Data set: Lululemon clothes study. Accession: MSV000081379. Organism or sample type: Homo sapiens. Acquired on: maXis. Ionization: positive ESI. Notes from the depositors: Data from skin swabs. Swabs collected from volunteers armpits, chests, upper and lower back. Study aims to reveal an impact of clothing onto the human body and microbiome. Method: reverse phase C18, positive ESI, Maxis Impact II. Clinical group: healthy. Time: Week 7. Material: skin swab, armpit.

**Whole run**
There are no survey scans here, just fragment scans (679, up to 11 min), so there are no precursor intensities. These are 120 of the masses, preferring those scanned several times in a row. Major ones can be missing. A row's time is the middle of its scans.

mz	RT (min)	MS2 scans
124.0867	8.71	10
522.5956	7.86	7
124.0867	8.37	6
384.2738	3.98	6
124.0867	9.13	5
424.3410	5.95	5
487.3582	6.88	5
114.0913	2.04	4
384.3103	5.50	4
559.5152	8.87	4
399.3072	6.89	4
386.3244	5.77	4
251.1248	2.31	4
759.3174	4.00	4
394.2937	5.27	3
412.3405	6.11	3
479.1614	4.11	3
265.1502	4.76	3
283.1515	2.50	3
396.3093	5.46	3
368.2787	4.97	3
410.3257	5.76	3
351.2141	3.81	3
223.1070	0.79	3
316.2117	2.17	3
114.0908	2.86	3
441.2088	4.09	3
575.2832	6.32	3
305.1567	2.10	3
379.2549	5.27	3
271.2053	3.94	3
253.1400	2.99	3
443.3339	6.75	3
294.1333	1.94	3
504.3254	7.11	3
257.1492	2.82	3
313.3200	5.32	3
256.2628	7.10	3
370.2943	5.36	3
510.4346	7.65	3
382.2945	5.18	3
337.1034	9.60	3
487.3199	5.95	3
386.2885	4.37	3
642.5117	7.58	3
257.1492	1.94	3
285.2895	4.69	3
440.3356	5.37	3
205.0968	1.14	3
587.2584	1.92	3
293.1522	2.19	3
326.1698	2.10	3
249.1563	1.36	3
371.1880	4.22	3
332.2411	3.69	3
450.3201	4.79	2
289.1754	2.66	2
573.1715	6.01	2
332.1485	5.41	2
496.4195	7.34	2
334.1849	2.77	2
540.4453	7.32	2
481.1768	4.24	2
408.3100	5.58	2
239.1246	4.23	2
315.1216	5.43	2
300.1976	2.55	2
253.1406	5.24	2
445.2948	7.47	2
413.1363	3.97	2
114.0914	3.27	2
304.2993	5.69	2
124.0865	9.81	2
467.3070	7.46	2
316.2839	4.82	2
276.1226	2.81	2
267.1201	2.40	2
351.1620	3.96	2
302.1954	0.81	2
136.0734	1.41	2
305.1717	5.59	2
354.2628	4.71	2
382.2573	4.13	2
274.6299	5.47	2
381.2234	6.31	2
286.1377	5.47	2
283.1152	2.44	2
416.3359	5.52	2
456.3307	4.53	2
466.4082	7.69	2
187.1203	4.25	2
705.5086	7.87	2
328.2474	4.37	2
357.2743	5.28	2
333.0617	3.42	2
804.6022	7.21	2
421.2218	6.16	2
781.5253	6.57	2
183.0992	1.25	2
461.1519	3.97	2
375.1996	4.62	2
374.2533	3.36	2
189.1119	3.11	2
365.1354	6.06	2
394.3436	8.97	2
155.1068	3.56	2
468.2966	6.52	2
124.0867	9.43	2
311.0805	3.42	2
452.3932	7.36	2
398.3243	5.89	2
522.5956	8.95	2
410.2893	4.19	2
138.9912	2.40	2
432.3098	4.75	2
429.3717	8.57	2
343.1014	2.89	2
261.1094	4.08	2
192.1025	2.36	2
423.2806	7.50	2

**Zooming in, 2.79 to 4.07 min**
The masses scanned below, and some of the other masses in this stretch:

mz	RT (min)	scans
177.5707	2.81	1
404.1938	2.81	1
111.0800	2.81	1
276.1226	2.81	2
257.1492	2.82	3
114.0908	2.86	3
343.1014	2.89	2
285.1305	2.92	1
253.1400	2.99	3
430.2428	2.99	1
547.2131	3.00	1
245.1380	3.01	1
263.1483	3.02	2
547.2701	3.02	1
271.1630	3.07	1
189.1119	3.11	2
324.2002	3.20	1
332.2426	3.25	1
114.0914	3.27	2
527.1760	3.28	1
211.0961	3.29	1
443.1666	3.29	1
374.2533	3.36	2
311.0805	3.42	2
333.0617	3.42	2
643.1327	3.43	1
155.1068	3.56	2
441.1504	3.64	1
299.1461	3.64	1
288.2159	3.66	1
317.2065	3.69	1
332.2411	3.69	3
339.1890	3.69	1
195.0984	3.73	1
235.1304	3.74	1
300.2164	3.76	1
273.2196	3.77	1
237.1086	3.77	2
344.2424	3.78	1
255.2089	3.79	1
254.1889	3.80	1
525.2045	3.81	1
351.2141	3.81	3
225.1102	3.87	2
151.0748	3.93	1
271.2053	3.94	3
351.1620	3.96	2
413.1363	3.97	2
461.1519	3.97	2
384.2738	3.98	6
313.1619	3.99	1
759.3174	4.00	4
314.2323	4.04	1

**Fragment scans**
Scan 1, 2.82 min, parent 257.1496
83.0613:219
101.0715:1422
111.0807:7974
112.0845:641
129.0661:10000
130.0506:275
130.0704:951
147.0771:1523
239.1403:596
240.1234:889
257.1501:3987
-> Ion formula C12H21N2O4+; adduct and structure open. Likely class: Carboxylic acids and derivatives.
Fragment ions:
m/z 257.1501 C12H21N2O4+ precursor
m/z 240.1234 C12H18NO4+ (NH3 lost)
m/z 239.1403 C12H19N2O3+ (H2O lost)
m/z 147.0771 C5H11N2O3+
m/z 129.0661 C5H9N2O2+
m/z 111.0807 C7H11O+
m/z 101.0715 C4H9N2O+

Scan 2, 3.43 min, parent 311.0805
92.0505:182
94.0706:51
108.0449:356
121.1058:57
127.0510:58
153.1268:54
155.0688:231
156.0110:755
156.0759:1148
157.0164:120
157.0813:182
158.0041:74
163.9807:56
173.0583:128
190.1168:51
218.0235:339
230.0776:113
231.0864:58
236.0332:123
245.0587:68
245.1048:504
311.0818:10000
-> Putatively Sulfadimethoxine (C12H14N4O4S, [M+H]+): O(C)c1nc(NS(=O)(=O)c2ccc(N)cc2)cc(OC)n1 The isomer Sulfadoxine (COc1ncnc(NS(=O)(=O)c2ccc(N)cc2)c1OC) fits about as well. Belongs to Benzenoids > Benzene and substituted derivatives.
Fragment ions:
m/z 311.0818 C12H15N4O4S+ precursor
m/z 245.1048 C12H13N4O2+ (H2O2S lost)
m/z 218.0235 C6H8N3O4S+ (C6H7N lost)
m/z 156.0759 C6H10N3O2+
m/z 156.0110 C6H6NO2S+
m/z 127.0510 C5H7N2O2+
m/z 108.0449 C6H6NO+
m/z 92.0505 C6H6N+

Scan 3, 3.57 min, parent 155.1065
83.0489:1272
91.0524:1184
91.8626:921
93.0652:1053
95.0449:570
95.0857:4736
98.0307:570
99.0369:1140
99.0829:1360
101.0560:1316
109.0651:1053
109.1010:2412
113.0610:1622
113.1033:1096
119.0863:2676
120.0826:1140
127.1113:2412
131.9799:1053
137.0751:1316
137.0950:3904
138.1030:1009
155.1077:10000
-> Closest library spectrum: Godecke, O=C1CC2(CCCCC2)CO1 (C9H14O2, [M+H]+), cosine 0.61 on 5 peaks; too weak to name it. Ranked ion formulas (unconfirmed): C9H15O2+ 0.88. If C9H15O2+: assigned ions: 137.0950 C9H13O+, 127.1113 C8H15O+, 119.0863 C9H11+, 113.0610 C6H9O2+, 109.1010 C8H13+, 109.0651 C7H9O+, 95.0857 C7H11+, 91.0524 C7H7+, 83.0489 C5H7O+. Mass differences fit H2O to 137.0950, 2 H2O to 119.0863, CH2O2 to 109.1010, C2H4O2 to 95.0857.

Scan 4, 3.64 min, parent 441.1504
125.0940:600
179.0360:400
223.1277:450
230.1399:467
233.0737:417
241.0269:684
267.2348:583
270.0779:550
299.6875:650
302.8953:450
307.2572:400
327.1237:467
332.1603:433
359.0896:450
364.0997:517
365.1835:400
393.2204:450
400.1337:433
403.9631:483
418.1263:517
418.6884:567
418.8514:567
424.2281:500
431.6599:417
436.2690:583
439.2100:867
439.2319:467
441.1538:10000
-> Ion formula probably C22H26NaO8+. Another ion of the same compound would help confirm this.

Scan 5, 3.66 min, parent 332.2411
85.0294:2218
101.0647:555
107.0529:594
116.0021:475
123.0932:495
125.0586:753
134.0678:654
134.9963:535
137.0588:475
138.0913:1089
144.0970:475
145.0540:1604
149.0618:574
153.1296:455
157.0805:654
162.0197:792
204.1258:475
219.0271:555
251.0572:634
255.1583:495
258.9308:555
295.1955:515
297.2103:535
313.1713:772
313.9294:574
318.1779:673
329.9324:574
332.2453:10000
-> Ion formula probably C17H34NO5+. This scan alone may not settle the call.

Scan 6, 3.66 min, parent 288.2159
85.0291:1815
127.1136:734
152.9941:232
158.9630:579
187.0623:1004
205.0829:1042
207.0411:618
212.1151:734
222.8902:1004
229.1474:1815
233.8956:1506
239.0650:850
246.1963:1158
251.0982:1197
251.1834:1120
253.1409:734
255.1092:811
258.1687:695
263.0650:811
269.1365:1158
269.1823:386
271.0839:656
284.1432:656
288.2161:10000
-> Ion formula probably C15H30NO4+.

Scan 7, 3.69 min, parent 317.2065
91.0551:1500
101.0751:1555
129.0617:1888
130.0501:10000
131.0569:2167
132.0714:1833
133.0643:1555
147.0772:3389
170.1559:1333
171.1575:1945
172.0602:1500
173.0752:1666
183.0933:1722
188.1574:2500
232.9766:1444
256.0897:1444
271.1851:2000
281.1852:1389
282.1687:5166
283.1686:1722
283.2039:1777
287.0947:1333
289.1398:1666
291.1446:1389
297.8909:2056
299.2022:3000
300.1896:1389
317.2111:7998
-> C15H29N2O5+; most likely C15H28N2O5 as [M+H]+. No structure assigned. Likely class: Carboxylic acids and derivatives. This scan alone may not settle the call.
Fragment ions:
m/z 283.1686 C14H23N2O4+
m/z 282.1687 C15H24NO4+ (H2O + NH3 lost)
m/z 281.1852 C15H25N2O3+ (2 H2O lost)
m/z 172.0602 C7H10NO4+
m/z 170.1559 C10H20NO+
m/z 147.0772 C5H11N2O3+
m/z 133.0643 C9H9O+
m/z 130.0501 C5H8NO3+
m/z 91.0551 C7H7+

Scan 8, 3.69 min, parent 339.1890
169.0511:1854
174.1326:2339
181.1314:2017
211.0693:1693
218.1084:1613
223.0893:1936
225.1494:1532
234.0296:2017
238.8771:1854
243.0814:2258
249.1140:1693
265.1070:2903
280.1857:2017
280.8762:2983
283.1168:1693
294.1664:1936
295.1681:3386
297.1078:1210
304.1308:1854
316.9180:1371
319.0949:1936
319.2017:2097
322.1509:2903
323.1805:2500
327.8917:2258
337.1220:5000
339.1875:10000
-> Comes out with scan 7, and the two masses fit one molecule, C15H28N2O5, as [M+H]+ there and [M+Na]+ here. The ion is then C15H28N2NaO5+.

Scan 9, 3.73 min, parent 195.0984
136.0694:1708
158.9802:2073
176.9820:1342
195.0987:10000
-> Ion formula probably C9H16NaO3+. This scan alone may not settle the call.

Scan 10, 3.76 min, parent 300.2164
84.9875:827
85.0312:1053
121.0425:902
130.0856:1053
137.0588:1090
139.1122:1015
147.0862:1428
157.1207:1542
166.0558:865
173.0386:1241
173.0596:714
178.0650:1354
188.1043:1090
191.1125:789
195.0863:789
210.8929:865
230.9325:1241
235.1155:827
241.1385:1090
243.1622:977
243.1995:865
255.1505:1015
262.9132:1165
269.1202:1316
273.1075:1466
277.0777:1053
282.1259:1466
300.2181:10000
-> Ion formula probably C16H30NO4+. This scan alone may not settle the call.

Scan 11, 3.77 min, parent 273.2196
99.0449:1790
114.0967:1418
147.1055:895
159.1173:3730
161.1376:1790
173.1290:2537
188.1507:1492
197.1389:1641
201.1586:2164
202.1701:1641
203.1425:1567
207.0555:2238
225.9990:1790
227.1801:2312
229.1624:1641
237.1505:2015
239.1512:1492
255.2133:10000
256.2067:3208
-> Ion formula C19H29O+; adduct and structure open. This scan alone may not settle the call.

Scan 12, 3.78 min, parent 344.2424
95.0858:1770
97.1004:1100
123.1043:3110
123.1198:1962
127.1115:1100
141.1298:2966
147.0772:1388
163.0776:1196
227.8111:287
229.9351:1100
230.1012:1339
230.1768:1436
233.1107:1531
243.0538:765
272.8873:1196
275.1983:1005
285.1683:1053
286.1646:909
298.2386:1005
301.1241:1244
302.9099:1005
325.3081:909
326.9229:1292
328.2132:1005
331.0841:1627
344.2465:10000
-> Ion formula probably C18H34NO5+. This scan alone may not settle the call.

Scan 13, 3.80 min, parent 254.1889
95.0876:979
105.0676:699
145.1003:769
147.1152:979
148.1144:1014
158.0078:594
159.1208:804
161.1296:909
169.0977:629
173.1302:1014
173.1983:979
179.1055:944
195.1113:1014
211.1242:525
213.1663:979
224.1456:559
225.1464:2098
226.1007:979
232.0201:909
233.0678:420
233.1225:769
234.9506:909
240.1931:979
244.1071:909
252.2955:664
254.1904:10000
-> Ion formula probably C18H24N+. This scan alone may not settle the call.

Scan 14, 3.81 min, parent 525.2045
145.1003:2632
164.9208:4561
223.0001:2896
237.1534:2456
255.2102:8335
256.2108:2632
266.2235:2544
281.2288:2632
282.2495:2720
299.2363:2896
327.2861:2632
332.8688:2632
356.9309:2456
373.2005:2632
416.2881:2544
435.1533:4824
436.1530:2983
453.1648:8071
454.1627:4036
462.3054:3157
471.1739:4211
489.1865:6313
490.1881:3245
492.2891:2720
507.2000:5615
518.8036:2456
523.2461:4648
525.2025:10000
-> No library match. Formula: undetermined. Mass differences fit 2 H2O to 489.1865, 3 H2O to 471.1739.

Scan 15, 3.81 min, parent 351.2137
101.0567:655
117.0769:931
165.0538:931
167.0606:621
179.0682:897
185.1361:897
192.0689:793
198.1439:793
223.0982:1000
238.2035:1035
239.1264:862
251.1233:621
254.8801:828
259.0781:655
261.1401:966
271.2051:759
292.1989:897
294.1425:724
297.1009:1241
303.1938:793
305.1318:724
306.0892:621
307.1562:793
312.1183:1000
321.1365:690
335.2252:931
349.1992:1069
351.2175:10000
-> Ion formula probably C20H31O5+. This scan alone may not settle the call.

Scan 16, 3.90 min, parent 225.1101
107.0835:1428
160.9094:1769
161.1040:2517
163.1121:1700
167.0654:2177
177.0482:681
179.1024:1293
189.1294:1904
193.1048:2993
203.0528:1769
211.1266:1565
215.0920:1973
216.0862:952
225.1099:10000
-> Ion formula probably C10H18NaO4+. Another ion of the same compound would help confirm this.

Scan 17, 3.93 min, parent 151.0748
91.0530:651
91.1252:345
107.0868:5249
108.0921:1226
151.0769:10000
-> C9H11O2+; most likely C9H10O2 as [M+H]+. No structure assigned.
Fragment ions:
m/z 151.0769 C9H11O2+ precursor
m/z 107.0868 C8H11+ (CO2 lost)
m/z 91.0530 C7H7+ (C2H4O2 lost)
Ranked candidates for C9H10O2 [M+H]+:
0.13 3,4-Dimethylbenzoic acid, Cc1ccc(C(=O)O)cc1C
0.06 3,5-dimethylbenzoic acid, Cc1cc(C)cc(C(=O)O)c1
0.03 Methyl p-toluate, COC(=O)c1ccc(C)cc1
0.78 none of these

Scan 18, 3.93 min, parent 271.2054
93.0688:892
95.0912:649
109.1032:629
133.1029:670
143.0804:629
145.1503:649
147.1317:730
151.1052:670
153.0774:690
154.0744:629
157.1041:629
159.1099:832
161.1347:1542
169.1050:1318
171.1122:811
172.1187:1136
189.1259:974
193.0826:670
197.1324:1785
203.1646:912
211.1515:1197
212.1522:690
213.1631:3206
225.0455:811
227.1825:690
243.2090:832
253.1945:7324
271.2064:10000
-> Ion formula C19H27O+; adduct and structure open.
Fragment ions:
m/z 271.2064 C19H27O+ precursor
m/z 253.1945 C19H25+ (H2O lost)
m/z 243.2090 C18H27+ (CO lost)
m/z 213.1631 C16H21+ (C3H6O lost)
m/z 197.1324 C15H17+ (C4H10O lost)
m/z 189.1259 C13H17O+ (C6H10 lost)
m/z 133.1029 C10H13+
m/z 93.0688 C7H9+

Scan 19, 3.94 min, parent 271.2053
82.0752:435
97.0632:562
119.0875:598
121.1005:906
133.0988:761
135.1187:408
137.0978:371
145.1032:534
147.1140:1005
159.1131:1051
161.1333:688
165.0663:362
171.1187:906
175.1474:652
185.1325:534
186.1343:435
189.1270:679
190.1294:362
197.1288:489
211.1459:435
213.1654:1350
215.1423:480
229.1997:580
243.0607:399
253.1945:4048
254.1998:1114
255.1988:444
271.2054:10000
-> Ion formula C19H27O+; adduct and structure open.
Fragment ions:
m/z 271.2054 C19H27O+ precursor
m/z 253.1945 C19H25+ (H2O lost)
m/z 215.1423 C15H19O+ (C4H8 lost)
m/z 213.1654 C16H21+ (C3H6O lost)
m/z 211.1459 C16H19+ (C3H8O lost)
m/z 189.1270 C13H17O+ (C6H10 lost)
m/z 185.1325 C14H17+ (C5H10O lost)
m/z 175.1474 C13H19+ (C6H8O lost)
m/z 171.1187 C13H15+
m/z 161.1333 C12H17+
m/z 137.0978 C9H13O+
m/z 135.1187 C10H15+
m/z 121.1005 C9H13+
m/z 119.0875 C9H11+
m/z 97.0632 C6H9O+

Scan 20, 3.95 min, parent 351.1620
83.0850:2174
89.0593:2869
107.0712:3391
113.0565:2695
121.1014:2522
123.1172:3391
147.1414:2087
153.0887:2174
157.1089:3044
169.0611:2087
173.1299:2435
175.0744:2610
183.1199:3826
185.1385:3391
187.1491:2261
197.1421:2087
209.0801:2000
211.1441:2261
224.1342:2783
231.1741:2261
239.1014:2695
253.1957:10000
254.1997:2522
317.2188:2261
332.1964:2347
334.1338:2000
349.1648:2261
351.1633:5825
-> Ion formula probably C19H27O4S+. This scan alone may not settle the call.
Fragment ions:
m/z 351.1633 C19H27O4S+ precursor
m/z 253.1957 C19H25+ (H2O4S lost)
m/z 231.1741 C16H23O+
m/z 209.0801 C11H13O4+
m/z 187.1491 C14H19+
m/z 183.1199 C11H19S+
m/z 175.0744 C11H11O2+
m/z 123.1172 C9H15+
m/z 121.1014 C9H13+
m/z 107.0712 C4H11O3+
m/z 83.0850 C6H11+

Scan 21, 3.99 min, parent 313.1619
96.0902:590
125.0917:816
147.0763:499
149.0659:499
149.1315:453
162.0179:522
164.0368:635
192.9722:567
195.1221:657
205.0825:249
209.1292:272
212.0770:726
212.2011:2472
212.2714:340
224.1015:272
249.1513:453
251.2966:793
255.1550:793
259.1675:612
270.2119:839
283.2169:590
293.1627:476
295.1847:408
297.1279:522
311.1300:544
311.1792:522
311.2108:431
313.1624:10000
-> Ion formula C14H26NaO6+; adduct and structure open. Another ion of the same compound would help confirm this.

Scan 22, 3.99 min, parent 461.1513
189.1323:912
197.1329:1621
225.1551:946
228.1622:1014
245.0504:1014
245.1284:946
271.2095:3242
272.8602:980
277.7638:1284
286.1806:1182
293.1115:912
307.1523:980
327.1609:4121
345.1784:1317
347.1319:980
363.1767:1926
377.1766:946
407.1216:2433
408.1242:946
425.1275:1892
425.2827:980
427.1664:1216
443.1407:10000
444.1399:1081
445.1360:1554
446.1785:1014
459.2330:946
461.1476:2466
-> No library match. Formula: undetermined. Mass differences fit H2O to 443.1407, 2 H2O to 425.1275, 3 H2O to 407.1216, H3PO4 to 363.1767.

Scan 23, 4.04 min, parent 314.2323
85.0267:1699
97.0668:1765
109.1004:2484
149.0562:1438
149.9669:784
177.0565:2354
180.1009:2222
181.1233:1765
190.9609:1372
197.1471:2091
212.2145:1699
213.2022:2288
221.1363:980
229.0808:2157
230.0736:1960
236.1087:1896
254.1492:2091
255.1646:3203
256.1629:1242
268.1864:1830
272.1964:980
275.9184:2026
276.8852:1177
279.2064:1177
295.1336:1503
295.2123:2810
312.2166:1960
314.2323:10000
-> Ion formula probably C17H32NO4+. This scan alone may not settle the call.

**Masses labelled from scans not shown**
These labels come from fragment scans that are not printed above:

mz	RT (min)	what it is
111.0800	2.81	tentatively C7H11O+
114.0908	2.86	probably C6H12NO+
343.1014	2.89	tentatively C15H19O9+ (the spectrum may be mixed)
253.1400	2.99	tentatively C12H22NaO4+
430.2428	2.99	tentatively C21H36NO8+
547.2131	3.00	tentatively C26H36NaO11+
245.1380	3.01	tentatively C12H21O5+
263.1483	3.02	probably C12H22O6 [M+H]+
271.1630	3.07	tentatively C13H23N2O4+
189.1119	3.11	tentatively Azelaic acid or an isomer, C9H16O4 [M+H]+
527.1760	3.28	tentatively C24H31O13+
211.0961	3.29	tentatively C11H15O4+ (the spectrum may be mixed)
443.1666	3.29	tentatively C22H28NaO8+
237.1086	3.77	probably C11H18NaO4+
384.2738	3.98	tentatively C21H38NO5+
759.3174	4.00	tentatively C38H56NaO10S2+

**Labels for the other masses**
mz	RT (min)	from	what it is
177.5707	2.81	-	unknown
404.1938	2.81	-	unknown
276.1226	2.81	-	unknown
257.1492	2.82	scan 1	C12H21N2O4+
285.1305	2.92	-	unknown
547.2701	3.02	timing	probably [2M+Na]+ of the molecule that gives 263.1483 (C12H22O6)
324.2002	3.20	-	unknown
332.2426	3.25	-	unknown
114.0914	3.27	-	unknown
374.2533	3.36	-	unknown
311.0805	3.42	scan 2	putatively Sulfadimethoxine or an isomer, C12H14N4O4S [M+H]+, often an added standard
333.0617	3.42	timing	probably [M+Na]+ of the molecule that gives 311.0805 (putatively Sulfadimethoxine or an isomer), often an added standard
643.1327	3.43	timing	probably [2M+Na]+ of the molecule that gives 311.0805 (putatively Sulfadimethoxine or an isomer), often an added standard
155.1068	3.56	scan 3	unknown
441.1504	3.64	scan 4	tentatively C22H26NaO8+
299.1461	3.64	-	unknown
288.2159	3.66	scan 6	tentatively C15H30NO4+
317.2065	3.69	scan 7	probably C15H28N2O5 [M+H]+
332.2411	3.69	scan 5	tentatively C17H34NO5+
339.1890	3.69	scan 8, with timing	probably [M+Na]+ of the molecule that gives 317.2065 (C15H28N2O5)
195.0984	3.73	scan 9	tentatively C9H16NaO3+
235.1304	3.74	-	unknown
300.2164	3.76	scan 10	tentatively C16H30NO4+
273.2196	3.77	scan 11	probably C19H29O+
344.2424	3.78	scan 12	tentatively C18H34NO5+
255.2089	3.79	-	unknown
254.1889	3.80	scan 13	tentatively C18H24N+
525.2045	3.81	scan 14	unknown
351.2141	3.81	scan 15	tentatively C20H31O5+
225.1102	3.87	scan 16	tentatively C10H18NaO4+
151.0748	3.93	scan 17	probably C9H10O2 [M+H]+
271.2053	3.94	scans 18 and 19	C19H27O+
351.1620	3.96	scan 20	tentatively C19H27O4S+
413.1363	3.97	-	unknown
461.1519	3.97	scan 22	unknown
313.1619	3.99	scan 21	probably C14H26NaO6+
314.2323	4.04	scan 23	tentatively C17H32NO4+

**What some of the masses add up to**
- At 3.02 min, 2 masses probably come from one molecule, C12H22O6: 263.1483 [M+H]+ and 547.2701 [2M+Na]+.
- At 3.42 min, 3 masses probably come from one molecule, putatively Sulfadimethoxine or an isomer (C12H14N4O4S), often an added standard: 311.0805 [M+H]+, 333.0617 [M+Na]+ and 643.1327 [2M+Na]+.
- At 3.69 min, 2 masses probably come from one molecule, C15H28N2O5: 317.2065 [M+H]+ and 339.1890 [M+Na]+.